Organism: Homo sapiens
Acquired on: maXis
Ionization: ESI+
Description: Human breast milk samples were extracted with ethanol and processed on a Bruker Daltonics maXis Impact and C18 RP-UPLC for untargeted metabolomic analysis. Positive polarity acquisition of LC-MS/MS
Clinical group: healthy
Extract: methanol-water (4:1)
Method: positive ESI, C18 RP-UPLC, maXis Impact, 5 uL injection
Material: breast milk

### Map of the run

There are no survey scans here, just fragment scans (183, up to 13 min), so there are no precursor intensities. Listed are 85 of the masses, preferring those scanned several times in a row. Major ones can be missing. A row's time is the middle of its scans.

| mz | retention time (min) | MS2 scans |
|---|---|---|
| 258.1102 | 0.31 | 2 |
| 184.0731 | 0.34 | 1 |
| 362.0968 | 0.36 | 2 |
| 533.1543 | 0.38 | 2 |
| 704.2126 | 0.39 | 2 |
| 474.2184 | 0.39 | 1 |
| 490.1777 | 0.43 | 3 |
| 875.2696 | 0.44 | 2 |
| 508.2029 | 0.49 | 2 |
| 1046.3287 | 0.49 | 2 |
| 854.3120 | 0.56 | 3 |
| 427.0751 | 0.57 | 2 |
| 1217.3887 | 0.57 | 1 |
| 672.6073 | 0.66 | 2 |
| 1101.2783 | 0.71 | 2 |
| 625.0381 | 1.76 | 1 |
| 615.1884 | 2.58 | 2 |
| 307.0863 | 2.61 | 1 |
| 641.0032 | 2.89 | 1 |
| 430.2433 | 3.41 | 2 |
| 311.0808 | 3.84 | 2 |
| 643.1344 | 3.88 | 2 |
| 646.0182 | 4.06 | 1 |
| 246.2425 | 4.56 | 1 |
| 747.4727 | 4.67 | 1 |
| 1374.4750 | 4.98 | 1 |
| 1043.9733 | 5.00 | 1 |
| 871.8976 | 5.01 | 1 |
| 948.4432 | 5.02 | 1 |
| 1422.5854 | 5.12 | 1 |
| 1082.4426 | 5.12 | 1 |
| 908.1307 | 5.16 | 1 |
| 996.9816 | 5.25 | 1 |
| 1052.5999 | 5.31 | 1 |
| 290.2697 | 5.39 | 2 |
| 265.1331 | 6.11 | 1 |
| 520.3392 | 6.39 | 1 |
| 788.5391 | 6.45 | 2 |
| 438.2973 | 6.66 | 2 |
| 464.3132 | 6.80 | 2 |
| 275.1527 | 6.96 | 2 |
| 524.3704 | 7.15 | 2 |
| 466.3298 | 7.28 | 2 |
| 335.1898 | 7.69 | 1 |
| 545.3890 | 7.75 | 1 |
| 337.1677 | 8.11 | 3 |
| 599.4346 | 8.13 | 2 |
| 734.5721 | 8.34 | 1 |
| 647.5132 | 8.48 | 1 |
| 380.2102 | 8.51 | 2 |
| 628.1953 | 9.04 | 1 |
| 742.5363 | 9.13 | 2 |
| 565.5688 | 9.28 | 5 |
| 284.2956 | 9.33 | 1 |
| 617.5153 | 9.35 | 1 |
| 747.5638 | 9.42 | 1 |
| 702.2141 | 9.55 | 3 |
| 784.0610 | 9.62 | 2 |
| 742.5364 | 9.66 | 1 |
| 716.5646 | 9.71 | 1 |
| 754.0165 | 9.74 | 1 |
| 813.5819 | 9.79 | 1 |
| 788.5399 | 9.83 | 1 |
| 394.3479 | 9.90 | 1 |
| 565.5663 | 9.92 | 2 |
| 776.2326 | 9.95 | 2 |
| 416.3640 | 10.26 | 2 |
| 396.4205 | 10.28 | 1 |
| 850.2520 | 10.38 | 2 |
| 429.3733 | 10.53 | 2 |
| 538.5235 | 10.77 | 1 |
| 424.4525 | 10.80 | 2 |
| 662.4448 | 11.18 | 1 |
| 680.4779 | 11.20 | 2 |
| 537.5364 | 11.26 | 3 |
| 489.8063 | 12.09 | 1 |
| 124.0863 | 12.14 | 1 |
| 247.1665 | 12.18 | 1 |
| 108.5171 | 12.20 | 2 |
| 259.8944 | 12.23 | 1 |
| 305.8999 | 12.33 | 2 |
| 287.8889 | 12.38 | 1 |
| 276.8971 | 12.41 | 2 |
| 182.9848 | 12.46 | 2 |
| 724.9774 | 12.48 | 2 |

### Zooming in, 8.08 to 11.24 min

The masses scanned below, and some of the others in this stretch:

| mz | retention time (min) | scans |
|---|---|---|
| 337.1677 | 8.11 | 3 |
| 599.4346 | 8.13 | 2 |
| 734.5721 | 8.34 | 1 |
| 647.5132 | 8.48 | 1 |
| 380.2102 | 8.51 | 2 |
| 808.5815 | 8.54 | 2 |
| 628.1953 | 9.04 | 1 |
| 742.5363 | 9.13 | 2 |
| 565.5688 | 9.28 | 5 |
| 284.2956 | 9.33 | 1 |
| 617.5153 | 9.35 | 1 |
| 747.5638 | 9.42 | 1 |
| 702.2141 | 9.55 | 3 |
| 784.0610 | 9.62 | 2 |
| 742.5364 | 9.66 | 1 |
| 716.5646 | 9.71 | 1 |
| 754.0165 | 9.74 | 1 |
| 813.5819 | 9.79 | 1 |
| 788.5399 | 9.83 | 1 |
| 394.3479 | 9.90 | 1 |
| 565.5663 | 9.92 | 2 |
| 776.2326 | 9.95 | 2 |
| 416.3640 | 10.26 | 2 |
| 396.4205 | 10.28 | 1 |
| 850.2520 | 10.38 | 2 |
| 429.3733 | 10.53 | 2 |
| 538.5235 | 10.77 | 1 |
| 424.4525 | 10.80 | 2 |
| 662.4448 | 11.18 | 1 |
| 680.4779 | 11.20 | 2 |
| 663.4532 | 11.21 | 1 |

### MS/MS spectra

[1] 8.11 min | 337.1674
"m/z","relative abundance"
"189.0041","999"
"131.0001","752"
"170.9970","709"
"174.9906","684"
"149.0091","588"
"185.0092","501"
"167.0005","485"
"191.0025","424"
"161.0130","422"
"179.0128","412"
Likely metal adduct ion. Estimated probability 0.71.

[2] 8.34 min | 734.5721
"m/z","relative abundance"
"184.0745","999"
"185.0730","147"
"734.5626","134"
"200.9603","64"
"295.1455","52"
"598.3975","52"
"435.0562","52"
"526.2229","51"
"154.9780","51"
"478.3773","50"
PC 32:0, C40H80NO8P, [M+H]+; phosphatidylcholine by its class-specific fragments. Only the total of carbons and double bonds is known.
Annotated peaks:
295.1455 C16H24O3P+
734.5626 C40H81NO8P+ precursor

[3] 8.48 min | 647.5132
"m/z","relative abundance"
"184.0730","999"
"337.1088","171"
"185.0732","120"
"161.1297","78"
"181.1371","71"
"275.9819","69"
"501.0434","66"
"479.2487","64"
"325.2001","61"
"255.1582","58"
[M+H]+ of SM 30:1;O2, C35H71N2O6P (rule-based lipid annotation).
Annotated peaks:
184.0730 C5H15NO4P+

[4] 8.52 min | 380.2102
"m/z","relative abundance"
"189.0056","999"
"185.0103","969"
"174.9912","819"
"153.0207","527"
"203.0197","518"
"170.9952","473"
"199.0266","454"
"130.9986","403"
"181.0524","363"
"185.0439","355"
Likely metal adduct ion. Estimated probability 0.60.

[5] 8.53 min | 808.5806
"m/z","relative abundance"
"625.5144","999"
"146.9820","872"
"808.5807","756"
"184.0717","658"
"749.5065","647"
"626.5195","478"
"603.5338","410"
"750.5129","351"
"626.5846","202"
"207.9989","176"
Composition C44H84NNaO8P+; not identified further. Estimated probability 0.95. Likely class: Glycerophospholipids.
Annotated peaks:
146.9820 C2H5NaO4P+
207.9989 C3H8NNaO6P+
749.5065 C41H75NaO8P+ (loss of C3H9N)
750.5129 C41H76NaO8P+•
808.5807 C44H84NNaO8P+ precursor

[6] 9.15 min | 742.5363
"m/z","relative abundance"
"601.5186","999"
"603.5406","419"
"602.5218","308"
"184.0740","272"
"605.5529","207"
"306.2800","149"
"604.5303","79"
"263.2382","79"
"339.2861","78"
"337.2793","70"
Composition C41H77NO8P+; not identified further. Estimated probability 0.99.
Annotated peaks:
184.0740 C5H15NO4P+
263.2382 C18H31O+
306.2800 C20H36NO+
601.5186 C39H69O4+ (loss of C2H8NO4P)
604.5303 C38H70NO4+ (loss of C3H7O4P)
605.5529 C39H73O4+ (loss of C2H4NO4P)

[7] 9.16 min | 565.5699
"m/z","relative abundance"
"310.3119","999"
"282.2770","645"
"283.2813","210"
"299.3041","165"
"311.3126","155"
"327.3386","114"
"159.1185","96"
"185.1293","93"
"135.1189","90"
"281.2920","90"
Tentatively N-[2-(hexadecanoylamino)ethyl]octadecanamide, CCCCCCCCCCCCCCCCCC(=O)NCCNC(=O)CCCCCCCCCCCCCCC or a related isomer (C36H72N2O2, [M+H]+). This scan alone may not settle the call. Estimated probability 0.68.
Annotated peaks:
185.1293 C9H17N2O2+
299.3041 C18H39N2O+
310.3119 C20H40NO+
327.3386 C20H43N2O+

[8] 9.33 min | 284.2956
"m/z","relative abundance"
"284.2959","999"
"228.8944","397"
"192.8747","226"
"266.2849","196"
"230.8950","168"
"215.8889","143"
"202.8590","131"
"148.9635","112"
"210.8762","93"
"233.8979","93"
Best ion formula, uncertain: C18H38NO+.

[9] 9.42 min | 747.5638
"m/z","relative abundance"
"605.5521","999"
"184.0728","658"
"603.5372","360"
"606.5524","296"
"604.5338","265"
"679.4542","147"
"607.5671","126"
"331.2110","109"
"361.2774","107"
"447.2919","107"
Formula candidates: C40H80N2O8P+ 0.27.

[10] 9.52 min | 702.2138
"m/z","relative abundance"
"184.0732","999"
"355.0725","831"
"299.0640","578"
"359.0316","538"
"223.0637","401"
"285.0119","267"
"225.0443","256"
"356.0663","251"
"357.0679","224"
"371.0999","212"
Likely siloxane background ion. Estimated probability 0.95.

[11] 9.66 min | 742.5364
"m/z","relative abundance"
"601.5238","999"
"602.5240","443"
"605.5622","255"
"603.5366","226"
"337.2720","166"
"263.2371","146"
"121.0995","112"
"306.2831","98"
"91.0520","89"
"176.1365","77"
Composition C41H77NO8P+; not identified further.

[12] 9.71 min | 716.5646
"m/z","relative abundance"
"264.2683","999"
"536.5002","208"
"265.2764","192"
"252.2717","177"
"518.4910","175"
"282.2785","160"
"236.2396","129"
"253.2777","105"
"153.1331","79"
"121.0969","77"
C40H78NO9+; most likely C40H77NO9 as [M+H]+. No structure assigned. Estimated probability 0.92. Likely class: Sphingolipids.
Annotated peaks:
264.2683 C18H34N+
282.2785 C18H36NO+
518.4910 C34H64NO2+ (loss of C6H14O7)

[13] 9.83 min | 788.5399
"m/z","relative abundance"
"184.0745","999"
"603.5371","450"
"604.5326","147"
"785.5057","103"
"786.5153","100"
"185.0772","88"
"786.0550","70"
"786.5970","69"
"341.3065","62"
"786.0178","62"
Lipid: PS 36:2 (C42H78NO10P, [M+H]+).
Annotated peaks:
341.3065 C21H41O3+
603.5371 C39H71O4+ (loss of C3H8NO6P)
604.5326 C38H70NO4+ (loss of C4H9O6P)

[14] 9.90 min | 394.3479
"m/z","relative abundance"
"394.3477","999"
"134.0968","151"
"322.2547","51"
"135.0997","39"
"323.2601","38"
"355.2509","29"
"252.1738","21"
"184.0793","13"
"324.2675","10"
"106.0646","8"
Tentatively DODPA, CC(C)(C)CC(C)(C)c1ccc(Nc2ccc(C(C)(C)CC(C)(C)C)cc2)cc1 (C28H43N, [M+H]+). This scan alone may not settle the call. Estimated probability 0.65.
Annotated peaks:
106.0646 C7H8N+
134.0968 C9H12N+
252.1738 C18H22N+ (loss of C10H22)
323.2601 C23H33N+•
324.2675 C23H34N+ (loss of C5H10)
394.3477 C28H44N+ precursor
Ranked candidates for C28H43N [M+H]+:
DODPA, CC(C)(C)CC(C)(C)c1ccc(Nc2ccc(C(C)(C)CC(C)(C)C)cc2)cc1, p=0.65
CCC(C)CC(C)(C)c1ccc(Nc2ccc(C(C)(C)CC(C)(C)C)cc2)cc1, p=0.04
something else, p=0.31

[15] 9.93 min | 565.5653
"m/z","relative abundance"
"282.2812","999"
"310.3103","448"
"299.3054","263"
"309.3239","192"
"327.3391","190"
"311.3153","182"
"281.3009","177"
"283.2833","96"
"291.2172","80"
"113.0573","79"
Composition C36H73N2O2+; not identified further. This scan alone may not settle the call.

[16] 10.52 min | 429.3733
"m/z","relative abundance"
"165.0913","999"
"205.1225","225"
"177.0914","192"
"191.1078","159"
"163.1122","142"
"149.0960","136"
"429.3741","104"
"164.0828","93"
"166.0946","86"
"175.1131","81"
Composition C29H49O2+; not identified further. Estimated probability 0.96. Likely class: Prenol lipids.
Annotated peaks:
149.0960 C10H13O+
163.1122 C11H15O+
165.0913 C10H13O2+
177.0914 C11H13O2+
205.1225 C13H17O2+
429.3741 C29H49O2+ precursor

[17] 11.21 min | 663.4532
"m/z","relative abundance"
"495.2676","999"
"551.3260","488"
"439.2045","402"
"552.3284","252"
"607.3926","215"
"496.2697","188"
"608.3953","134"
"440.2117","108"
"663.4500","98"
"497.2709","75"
Tris(2,4-di-tert-butylphenyl)phosphate, C42H63O4P, [M+H]+, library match (level 2). SMILES CC(C)(C)c1ccc(OP(=O)(Oc2ccc(C(C)(C)C)cc2C(C)(C)C)Oc2ccc(C(C)(C)C)cc2C(C)(C)C)c(C(C)(C)C)c1. Belongs to Organic phosphoric acids and derivatives.
Annotated peaks:
439.2045 C26H32O4P+
440.2117 C26H33O4P+•
495.2676 C30H40O4P+ (loss of C12H24)
551.3260 C34H48O4P+ (loss of C8H16)
607.3926 C38H56O4P+ (loss of C4H8)
663.4500 C42H64O4P+ precursor

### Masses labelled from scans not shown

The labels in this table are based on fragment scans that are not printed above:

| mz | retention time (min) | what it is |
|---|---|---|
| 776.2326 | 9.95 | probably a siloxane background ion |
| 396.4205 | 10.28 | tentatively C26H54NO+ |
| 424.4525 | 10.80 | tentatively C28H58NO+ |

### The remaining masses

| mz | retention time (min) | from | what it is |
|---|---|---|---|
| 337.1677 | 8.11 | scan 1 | probably a metal adduct ion |
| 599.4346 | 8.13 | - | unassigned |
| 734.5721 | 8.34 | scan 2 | PC 32:0, C40H80NO8P [M+H]+ |
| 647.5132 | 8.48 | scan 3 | SM 30:1;O2, C35H71N2O6P [M+H]+ |
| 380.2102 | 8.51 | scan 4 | probably a metal adduct ion |
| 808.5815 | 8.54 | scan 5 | C44H84NNaO8P+ |
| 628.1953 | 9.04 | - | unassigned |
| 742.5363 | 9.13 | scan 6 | C41H77NO8P+ |
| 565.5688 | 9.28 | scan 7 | tentatively N-[2-(hexadecanoylamino)ethyl]octadecanamide or an isomer, C36H72N2O2 [M+H]+, usually a lab contaminant |
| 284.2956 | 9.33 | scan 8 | tentatively C18H38NO+ |
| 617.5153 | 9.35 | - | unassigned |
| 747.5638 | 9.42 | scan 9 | unassigned |
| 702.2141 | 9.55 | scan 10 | probably a siloxane background ion |
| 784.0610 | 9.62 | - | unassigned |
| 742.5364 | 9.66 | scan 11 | probably C41H77NO8P+ |
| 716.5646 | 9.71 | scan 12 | probably C40H77NO9 [M+H]+ |
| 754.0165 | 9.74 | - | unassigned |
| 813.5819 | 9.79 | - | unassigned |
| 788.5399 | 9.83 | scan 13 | PS 36:2, C42H78NO10P [M+H]+ |
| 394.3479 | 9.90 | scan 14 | tentatively DODPA, C28H43N [M+H]+, usually a lab contaminant |
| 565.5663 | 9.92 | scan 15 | probably C36H73N2O2+ |
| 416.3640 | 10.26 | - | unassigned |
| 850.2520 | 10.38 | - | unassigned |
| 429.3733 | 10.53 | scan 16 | C29H49O2+ |
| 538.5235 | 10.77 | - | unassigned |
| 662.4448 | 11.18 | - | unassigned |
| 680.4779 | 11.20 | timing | probably [M+NH4]+ of the molecule that gives 663.4532 (putatively Tris(2,4-di-tert-butylphenyl)phosphate), usually a lab contaminant |
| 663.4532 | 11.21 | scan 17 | putatively Tris(2,4-di-tert-butylphenyl)phosphate, C42H63O4P [M+H]+, usually a lab contaminant |

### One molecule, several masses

- At 11.21 min, 2 masses probably come from one molecule, putatively Tris(2,4-di-tert-butylphenyl)phosphate (C42H63O4P), usually a lab contaminant: 663.4532 [M+H]+ and 680.4779 [M+NH4]+.